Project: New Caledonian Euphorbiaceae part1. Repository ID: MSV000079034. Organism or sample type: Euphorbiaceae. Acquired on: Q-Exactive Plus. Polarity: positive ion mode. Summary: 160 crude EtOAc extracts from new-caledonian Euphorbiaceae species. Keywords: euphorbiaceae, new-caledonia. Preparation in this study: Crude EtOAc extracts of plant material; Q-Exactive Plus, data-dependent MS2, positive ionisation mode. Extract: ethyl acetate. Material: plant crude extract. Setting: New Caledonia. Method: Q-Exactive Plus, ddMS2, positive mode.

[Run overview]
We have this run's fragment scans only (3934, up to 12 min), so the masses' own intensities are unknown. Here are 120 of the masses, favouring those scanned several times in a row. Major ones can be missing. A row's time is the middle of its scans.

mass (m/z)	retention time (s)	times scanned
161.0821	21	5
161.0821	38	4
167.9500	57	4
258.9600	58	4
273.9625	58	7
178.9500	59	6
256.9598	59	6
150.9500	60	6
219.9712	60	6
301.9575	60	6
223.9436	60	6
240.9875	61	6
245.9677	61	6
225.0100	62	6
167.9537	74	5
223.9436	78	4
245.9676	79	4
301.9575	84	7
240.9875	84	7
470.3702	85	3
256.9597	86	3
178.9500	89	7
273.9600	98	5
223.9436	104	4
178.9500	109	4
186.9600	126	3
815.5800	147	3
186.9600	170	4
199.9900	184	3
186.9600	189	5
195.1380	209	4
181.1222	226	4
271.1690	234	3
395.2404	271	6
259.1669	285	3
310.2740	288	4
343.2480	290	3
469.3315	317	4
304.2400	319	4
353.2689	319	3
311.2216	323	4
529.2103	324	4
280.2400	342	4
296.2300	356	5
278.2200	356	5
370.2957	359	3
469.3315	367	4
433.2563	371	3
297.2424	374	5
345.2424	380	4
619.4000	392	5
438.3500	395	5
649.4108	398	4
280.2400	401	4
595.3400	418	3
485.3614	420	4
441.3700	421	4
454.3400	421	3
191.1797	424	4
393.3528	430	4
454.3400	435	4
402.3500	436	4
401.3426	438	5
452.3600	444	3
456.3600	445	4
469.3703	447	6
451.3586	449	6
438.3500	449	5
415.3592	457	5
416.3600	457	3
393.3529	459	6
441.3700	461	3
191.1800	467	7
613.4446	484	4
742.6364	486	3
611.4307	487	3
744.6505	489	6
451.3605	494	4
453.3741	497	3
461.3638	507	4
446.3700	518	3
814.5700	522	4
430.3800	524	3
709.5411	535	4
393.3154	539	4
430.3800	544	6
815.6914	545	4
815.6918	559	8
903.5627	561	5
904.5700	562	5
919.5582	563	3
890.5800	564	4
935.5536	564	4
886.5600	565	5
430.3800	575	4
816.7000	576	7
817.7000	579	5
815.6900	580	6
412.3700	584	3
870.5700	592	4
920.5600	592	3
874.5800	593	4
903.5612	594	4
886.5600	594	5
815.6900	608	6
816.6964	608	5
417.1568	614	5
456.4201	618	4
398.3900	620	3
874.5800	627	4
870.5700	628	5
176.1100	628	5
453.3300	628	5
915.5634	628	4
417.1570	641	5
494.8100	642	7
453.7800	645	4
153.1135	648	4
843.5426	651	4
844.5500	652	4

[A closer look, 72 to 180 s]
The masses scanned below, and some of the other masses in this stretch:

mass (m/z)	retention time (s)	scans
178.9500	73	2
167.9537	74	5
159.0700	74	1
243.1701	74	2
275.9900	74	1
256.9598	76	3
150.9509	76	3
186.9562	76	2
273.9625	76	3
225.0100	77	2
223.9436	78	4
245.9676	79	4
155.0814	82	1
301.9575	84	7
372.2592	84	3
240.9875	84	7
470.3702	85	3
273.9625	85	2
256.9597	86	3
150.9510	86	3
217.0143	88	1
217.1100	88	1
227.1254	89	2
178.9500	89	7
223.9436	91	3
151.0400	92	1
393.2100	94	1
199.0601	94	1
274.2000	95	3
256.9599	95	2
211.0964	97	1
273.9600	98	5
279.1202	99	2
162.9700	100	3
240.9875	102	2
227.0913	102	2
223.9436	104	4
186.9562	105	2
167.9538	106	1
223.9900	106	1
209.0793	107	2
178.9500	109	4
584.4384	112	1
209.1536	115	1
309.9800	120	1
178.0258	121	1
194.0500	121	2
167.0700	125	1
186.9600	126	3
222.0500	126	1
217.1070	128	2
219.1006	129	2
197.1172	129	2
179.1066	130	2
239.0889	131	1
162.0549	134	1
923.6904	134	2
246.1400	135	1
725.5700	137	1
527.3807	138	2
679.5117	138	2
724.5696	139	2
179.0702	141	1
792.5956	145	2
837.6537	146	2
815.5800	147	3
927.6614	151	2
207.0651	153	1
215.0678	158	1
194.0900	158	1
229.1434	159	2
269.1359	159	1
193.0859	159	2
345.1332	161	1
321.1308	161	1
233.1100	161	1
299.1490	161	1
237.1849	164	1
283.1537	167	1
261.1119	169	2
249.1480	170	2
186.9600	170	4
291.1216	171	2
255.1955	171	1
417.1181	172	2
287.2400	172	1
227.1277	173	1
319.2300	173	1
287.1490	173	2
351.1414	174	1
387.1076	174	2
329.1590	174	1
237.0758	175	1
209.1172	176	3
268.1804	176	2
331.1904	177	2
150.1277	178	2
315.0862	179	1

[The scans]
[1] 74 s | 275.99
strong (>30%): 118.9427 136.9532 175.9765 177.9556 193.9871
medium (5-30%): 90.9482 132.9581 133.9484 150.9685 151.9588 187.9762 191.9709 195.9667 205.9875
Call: Reads as inorganic or metal-containing ion.

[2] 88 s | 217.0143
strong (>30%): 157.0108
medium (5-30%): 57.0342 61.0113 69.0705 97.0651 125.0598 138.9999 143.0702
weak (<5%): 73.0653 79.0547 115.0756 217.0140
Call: No confident formula. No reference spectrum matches.

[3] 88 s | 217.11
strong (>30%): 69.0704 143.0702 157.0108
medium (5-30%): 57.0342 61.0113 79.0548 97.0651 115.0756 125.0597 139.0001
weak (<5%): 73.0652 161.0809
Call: Small ions: 97.0651 C6H9O+, 79.0548 C6H7+, 69.0704 C5H9+, 57.0342 C3H5O+. No confident formula. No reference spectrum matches.

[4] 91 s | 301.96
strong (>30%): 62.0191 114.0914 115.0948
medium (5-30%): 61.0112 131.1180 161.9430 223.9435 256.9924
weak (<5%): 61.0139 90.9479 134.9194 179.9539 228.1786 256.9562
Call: Reads as inorganic or metal-containing ion. A better scan would help confirm this.

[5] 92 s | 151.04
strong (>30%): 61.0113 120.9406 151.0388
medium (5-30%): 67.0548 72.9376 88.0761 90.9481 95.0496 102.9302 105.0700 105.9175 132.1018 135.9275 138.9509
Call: Small ions: 95.0496 C6H7O+, 88.0761 C4H10NO+. No confident formula. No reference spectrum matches.

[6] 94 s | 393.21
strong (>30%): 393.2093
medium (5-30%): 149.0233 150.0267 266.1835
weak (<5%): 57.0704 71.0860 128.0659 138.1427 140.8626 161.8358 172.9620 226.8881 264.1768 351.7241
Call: Small ions: 71.0860 C5H11+, 57.0704 C4H9+. No confident formula. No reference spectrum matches.

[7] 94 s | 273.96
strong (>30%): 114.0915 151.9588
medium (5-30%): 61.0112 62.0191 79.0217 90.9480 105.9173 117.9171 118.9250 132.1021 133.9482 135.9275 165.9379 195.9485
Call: Reads as inorganic or metal-containing ion.

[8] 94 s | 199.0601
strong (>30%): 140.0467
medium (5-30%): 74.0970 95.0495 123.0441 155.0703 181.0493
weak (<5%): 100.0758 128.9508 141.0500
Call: Putatively Syringic acid (C9H10O5, [M+H]+): COc1cc(C(=O)O)cc(OC)c1O A positional isomer or stereoisomer could give the same spectrum. (Benzenoids > Benzene and substituted derivatives).
Peaks: m/z 95.0495 C6H7O+ loss of C3H4O4; m/z 123.0441 C7H7O2+ loss of C2H4O3; m/z 140.0467 C7H8O3+•; m/z 155.0703 C8H11O3+ loss of CO2; m/z 181.0493 C9H9O4+ loss of H2O

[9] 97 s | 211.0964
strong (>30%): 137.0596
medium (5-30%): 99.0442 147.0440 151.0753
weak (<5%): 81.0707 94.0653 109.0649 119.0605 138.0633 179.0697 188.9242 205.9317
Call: No confident formula. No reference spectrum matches.

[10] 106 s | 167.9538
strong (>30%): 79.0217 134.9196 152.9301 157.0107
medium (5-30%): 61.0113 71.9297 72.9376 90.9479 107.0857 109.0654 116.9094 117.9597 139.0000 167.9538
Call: Reads as iron adduct ion (FeC2H8O3S+).

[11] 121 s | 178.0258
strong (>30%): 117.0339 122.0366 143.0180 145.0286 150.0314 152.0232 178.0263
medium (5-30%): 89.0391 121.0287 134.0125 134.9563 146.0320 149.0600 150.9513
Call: No confident formula. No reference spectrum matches.

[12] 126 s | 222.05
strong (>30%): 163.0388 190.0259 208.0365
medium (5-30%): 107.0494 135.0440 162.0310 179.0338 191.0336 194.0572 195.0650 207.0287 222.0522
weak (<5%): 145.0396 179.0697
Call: No confident formula. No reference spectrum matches.

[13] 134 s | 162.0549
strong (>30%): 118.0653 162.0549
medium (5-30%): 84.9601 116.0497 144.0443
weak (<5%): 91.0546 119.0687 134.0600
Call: [M+H]+ of Indole-3-carboxylic acid (C9H7NO2); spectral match. O=C(O)c1c[nH]c2ccccc12 Stereochemistry is not determined.
Peaks: m/z 91.0546 C7H7+ loss of C2HNO2; m/z 116.0497 C8H6N+ loss of CH2O2; m/z 118.0653 C8H8N+ loss of CO2; m/z 134.0600 C8H8NO+ loss of CO; m/z 144.0443 C9H6NO+ loss of H2O; m/z 162.0549 C9H8NO2+ precursor

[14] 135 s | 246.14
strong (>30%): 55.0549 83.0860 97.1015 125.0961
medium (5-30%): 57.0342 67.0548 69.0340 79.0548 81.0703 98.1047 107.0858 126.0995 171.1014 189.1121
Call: No confident formula. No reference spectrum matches.

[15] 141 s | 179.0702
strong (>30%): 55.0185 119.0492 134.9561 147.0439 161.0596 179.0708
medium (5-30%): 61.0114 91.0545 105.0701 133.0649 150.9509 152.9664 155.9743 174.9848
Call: C10H10O3, seen as [M+H]+. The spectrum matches Coniferyl aldehyde, COc1cc(C=CC=O)ccc1O (MSI level 2). No standard was run, so an isomer is possible. Compound class: Benzenoids / Phenols.
Peaks: m/z 55.0185 C3H3O+ loss of C7H8O2; m/z 91.0545 C7H7+ benzyl/tropylium; m/z 105.0701 C8H9+ loss of C2H2O3; m/z 119.0492 C8H7O+ loss of C2H4O2; m/z 133.0649 C9H9O+ loss of CH2O2; m/z 147.0439 C9H7O2+ coumaroyl acylium; m/z 161.0596 C10H9O2+ loss of H2O; m/z 179.0708 C10H11O3+ precursor

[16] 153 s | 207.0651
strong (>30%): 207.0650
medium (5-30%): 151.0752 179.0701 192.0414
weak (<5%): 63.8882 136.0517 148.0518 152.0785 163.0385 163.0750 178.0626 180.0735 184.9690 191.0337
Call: Neutral formula C11H10O4 ([M+H]+); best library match Scoparone, SMILES COc1cc2ccc(=O)oc2cc1OC.
Peaks: m/z 136.0517 C8H8O2+•; m/z 148.0518 C9H8O2+•; m/z 151.0752 C9H11O2+ loss of C2O2; m/z 163.0385 C9H7O3+ loss of C2H4O; m/z 163.0750 C10H11O2+ loss of CO2; m/z 179.0701 C10H11O3+ loss of CO; m/z 191.0337 C10H7O4+ loss of CH4; m/z 192.0414 C10H8O4+•; m/z 207.0650 C11H11O4+ precursor

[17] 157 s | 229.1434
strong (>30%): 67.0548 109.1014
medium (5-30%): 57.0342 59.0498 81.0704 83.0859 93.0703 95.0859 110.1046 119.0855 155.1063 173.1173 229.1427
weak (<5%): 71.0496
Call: Small ions: 109.1014 C8H13+, 95.0859 C7H11+, 93.0703 C7H9+, 83.0859 C6H11+, 81.0704 C6H9+, 67.0548 C5H7+, 59.0498 C3H7O+, 57.0342 C3H5O+. No confident formula. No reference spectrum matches.

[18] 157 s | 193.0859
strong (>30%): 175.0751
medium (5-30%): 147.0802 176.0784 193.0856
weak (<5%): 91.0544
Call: Neutral formula C11H12O3 ([M+H]+); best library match 5-Methylmellein, SMILES Cc1ccc(O)c2c1CC(C)OC2=O.
Peaks: m/z 91.0544 C7H7+ benzyl/tropylium; m/z 147.0802 C10H11O+ loss of CH2O2; m/z 175.0751 C11H11O2+ loss of H2O; m/z 193.0856 C11H13O3+ precursor

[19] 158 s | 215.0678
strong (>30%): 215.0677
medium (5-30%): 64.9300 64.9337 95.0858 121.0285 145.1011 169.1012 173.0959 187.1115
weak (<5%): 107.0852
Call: Comes out with scan 18, and the two masses fit one molecule, C11H12O3, as [M+H]+ there and [M+Na]+ here. Going by this scan only: Small ions: 107.0852 C8H11+, 95.0858 C7H11+. No confident formula. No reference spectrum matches.

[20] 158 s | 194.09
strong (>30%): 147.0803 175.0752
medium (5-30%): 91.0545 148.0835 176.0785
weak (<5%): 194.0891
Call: Ion C11H13O3+, likely [M+H]+ of C11H12O3; structure open. The selected precursor is its M+1 isotope peak.

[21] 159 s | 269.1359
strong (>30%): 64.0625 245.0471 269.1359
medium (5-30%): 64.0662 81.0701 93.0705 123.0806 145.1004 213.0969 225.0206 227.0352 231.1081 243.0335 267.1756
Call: Small ions: 93.0705 C7H9+, 81.0701 C6H9+. No confident formula. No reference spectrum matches.

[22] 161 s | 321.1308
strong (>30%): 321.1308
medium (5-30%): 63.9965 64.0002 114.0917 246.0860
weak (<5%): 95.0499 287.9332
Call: Small ions: 114.0917 C6H12NO+, 95.0499 C6H7O+. No confident formula. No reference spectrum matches.

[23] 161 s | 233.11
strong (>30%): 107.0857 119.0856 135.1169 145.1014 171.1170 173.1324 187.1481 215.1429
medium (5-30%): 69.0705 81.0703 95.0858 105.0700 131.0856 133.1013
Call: Small ions: 173.1324 C13H17+, 171.1170 C13H15+, 131.0856 C10H11+, 119.0856 C9H11+, 107.0857 C8H11+, 105.0700 C8H9+, 95.0858 C7H11+, 81.0703 C6H9+, 69.0705 C5H9+. No confident formula. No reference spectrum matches.

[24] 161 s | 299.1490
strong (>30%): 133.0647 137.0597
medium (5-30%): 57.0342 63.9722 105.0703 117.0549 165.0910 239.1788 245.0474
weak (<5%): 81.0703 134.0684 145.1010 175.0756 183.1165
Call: Small ions: 117.0549 C5H9O3+, 105.0703 C8H9+, 57.0342 C3H5O+. No confident formula. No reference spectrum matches.

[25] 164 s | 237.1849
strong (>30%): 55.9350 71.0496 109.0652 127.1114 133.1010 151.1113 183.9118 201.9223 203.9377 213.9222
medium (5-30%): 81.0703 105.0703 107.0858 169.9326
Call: Small ions: 109.0652 C7H9O+, 107.0858 C8H11+, 105.0703 C8H9+, 81.0703 C6H9+, 71.0496 C4H7O+. No confident formula. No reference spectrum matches.

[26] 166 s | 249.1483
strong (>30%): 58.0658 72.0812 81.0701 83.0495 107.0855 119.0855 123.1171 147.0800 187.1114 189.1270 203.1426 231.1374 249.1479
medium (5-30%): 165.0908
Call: Small ions: 119.0855 C9H11+, 107.0855 C8H11+, 83.0495 C5H7O+, 81.0701 C6H9+, 72.0812 C4H10N+, 58.0658 C3H8N+. No confident formula. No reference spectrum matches.

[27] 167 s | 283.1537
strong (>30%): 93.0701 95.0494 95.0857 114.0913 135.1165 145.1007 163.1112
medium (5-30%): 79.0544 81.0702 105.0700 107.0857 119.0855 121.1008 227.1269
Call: Small ions: 119.0855 C9H11+, 107.0857 C8H11+, 105.0700 C8H9+, 95.0857 C7H11+, 95.0494 C6H7O+, 93.0701 C7H9+, 81.0702 C6H9+, 79.0544 C6H7+. No confident formula. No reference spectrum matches.

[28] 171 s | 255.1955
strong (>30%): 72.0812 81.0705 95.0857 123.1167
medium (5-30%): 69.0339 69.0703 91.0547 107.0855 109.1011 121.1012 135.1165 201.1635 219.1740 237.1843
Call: Small ions: 109.1011 C8H13+, 107.0855 C8H11+, 95.0857 C7H11+, 81.0705 C6H9+, 69.0703 C5H9+, 69.0339 C4H5O+. No confident formula. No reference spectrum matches.

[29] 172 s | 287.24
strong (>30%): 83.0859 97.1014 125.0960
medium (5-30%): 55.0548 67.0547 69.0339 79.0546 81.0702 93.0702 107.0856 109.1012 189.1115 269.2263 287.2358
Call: Small ions: 97.1014 C7H13+, 83.0859 C6H11+, 81.0702 C6H9+, 79.0546 C6H7+, 69.0339 C4H5O+, 67.0547 C5H7+, 55.0548 C4H7+. No confident formula. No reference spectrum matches.

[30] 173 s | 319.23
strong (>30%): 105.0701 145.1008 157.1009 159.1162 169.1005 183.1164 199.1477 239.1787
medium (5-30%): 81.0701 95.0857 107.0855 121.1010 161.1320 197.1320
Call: Small ions: 107.0855 C8H11+, 105.0701 C8H9+, 95.0857 C7H11+, 81.0701 C6H9+. No confident formula. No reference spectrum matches.

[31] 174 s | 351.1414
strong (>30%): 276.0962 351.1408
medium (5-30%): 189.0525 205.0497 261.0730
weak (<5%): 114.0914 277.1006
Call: No confident formula. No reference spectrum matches.

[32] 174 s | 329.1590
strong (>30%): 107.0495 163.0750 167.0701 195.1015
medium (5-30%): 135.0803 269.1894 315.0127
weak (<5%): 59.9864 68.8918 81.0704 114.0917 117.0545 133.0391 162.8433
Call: Small ions: 107.0495 C7H7O+. No confident formula. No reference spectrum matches.

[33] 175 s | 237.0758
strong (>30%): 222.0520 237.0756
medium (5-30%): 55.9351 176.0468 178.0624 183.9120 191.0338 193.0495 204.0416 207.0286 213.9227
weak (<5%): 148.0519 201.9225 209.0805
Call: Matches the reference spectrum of 6,7,8-trimethoxychromen-2-one. Formula C12H12O5, ion [M+H]+, structure COc1cc2ccc(=O)oc2c(OC)c1OC. Regioisomers cannot be ruled out by MS2. Compound class: Phenylpropanoids and polyketides > Coumarins and derivatives.
Peaks: m/z 176.0468 C10H8O3+•; m/z 178.0624 C10H10O3+•; m/z 191.0338 C10H7O4+ loss of C2H6O; m/z 193.0495 C10H9O4+ loss of C2H4O; m/z 204.0416 C11H8O4+•; m/z 207.0286 C10H7O5+ loss of C2H6; m/z 209.0805 C11H13O4+ loss of CO; m/z 222.0520 C11H10O5+•; m/z 237.0756 C12H13O5+ precursor

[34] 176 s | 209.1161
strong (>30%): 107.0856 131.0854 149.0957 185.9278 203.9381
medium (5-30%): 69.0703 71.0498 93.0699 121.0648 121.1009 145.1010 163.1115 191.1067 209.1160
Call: Small ions: 131.0854 C10H11+, 107.0856 C8H11+, 93.0699 C7H9+, 71.0498 C4H7O+, 69.0703 C5H9+. No confident formula. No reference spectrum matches.

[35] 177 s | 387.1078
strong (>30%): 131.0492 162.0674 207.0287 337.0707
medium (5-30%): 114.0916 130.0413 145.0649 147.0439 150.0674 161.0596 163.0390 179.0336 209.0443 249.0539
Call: [M+H]+, C20H18O8, COc1cc(C2Oc3c(OC)cc4ccc(=O)oc4c3OC2CO)ccc1O, Cleomiscosin A [level 2] Regioisomers cannot be ruled out by MS2.
Peaks: m/z 130.0413 C9H6O+•; m/z 131.0492 C9H7O+; m/z 145.0649 C10H9O+; m/z 147.0439 C9H7O2+; m/z 150.0674 C9H10O2+•; m/z 161.0596 C10H9O2+; m/z 162.0674 C10H10O2+•; m/z 163.0390 C9H7O3+; m/z 179.0336 C9H7O4+; m/z 207.0287 C10H7O5+ loss of C10H12O3; m/z 209.0443 C10H9O5+ loss of C10H10O3; m/z 249.0539 C16H9O3+ loss of C4H10O5; m/z 337.0707 C19H13O6+

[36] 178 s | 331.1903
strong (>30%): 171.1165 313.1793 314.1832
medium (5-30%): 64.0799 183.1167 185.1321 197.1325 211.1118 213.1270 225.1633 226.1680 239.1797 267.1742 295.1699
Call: Small ions: 171.1165 C13H15+. No confident formula. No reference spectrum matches.

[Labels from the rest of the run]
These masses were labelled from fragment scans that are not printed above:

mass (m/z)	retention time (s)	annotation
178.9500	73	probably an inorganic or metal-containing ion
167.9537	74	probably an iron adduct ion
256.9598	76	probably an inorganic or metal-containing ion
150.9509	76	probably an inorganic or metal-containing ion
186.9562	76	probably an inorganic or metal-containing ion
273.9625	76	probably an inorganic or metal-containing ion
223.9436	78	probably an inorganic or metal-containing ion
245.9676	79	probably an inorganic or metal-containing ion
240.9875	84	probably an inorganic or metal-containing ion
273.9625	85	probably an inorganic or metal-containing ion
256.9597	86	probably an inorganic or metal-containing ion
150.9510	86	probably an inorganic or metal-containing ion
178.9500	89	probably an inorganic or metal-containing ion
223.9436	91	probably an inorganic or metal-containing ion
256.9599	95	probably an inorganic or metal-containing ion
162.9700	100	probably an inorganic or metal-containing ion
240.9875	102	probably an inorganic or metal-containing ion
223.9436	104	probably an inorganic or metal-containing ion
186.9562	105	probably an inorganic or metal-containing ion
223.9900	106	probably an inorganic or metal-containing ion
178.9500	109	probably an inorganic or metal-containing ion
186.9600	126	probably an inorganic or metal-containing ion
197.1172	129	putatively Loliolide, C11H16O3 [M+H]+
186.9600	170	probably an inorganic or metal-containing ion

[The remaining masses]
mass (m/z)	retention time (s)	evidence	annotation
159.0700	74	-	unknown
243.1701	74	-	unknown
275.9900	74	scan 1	probably an inorganic or metal-containing ion
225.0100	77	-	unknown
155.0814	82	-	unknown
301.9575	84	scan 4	probably an inorganic or metal-containing ion
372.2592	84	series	likely an ethoxylated polymer, one of a series with steps of C2H4O
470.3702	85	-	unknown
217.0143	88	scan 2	unknown
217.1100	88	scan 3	unknown
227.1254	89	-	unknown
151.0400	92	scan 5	unknown
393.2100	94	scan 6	unknown
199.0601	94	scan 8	putatively Syringic acid, C9H10O5 [M+H]+
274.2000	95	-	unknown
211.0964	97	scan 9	unknown
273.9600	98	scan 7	probably an inorganic or metal-containing ion
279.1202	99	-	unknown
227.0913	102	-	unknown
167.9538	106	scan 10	probably an iron adduct ion
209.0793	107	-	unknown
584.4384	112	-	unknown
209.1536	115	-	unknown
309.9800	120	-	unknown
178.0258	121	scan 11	unknown
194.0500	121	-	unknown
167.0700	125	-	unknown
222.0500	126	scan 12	unknown
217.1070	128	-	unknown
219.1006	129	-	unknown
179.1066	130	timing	probably [M+H-H2O]+ of the molecule that gives 197.1172 (putatively Loliolide)
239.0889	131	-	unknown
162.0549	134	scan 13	putatively Indole-3-carboxylic acid, C9H7NO2 [M+H]+
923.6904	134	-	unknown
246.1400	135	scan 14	unknown
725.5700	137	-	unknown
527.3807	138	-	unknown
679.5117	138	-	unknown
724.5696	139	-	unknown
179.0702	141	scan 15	putatively Coniferyl aldehyde, C10H10O3 [M+H]+
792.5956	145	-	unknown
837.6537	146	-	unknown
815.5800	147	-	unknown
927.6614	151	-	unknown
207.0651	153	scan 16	putatively Scoparone, C11H10O4 [M+H]+
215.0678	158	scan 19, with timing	probably [M+Na]+ of the molecule that gives 193.0859 (putatively 5-Methylmellein)
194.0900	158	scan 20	perhaps an isotope peak of C11H13O3+
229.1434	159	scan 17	unknown
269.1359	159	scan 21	unknown
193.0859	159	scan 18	putatively 5-Methylmellein, C11H12O3 [M+H]+
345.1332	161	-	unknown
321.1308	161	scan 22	unknown
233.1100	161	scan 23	unknown
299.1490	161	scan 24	unknown
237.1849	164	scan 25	unknown
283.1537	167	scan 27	unknown
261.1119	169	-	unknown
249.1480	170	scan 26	unknown
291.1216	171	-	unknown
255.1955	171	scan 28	unknown
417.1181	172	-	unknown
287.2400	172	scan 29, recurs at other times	unknown (perhaps background, or a peak's tail)
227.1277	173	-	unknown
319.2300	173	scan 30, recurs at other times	unknown (perhaps background, or a peak's tail)
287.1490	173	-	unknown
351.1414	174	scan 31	unknown
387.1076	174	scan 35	putatively Cleomiscosin A, C20H18O8 [M+H]+
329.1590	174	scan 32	unknown
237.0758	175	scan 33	putatively 6,7,8-trimethoxychromen-2-one, C12H12O5 [M+H]+
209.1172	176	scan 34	unknown
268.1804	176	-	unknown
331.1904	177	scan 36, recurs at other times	unknown (perhaps background, or a peak's tail)
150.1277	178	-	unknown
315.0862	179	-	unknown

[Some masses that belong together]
- At 129 s, 2 masses probably come from one molecule, putatively Loliolide (C11H16O3): 197.1172 [M+H]+ and 179.1066 [M+H-H2O]+.
- At 159 s, 2 masses probably come from one molecule, putatively 5-Methylmellein (C11H12O3): 193.0859 [M+H]+ and 215.0678 [M+Na]+.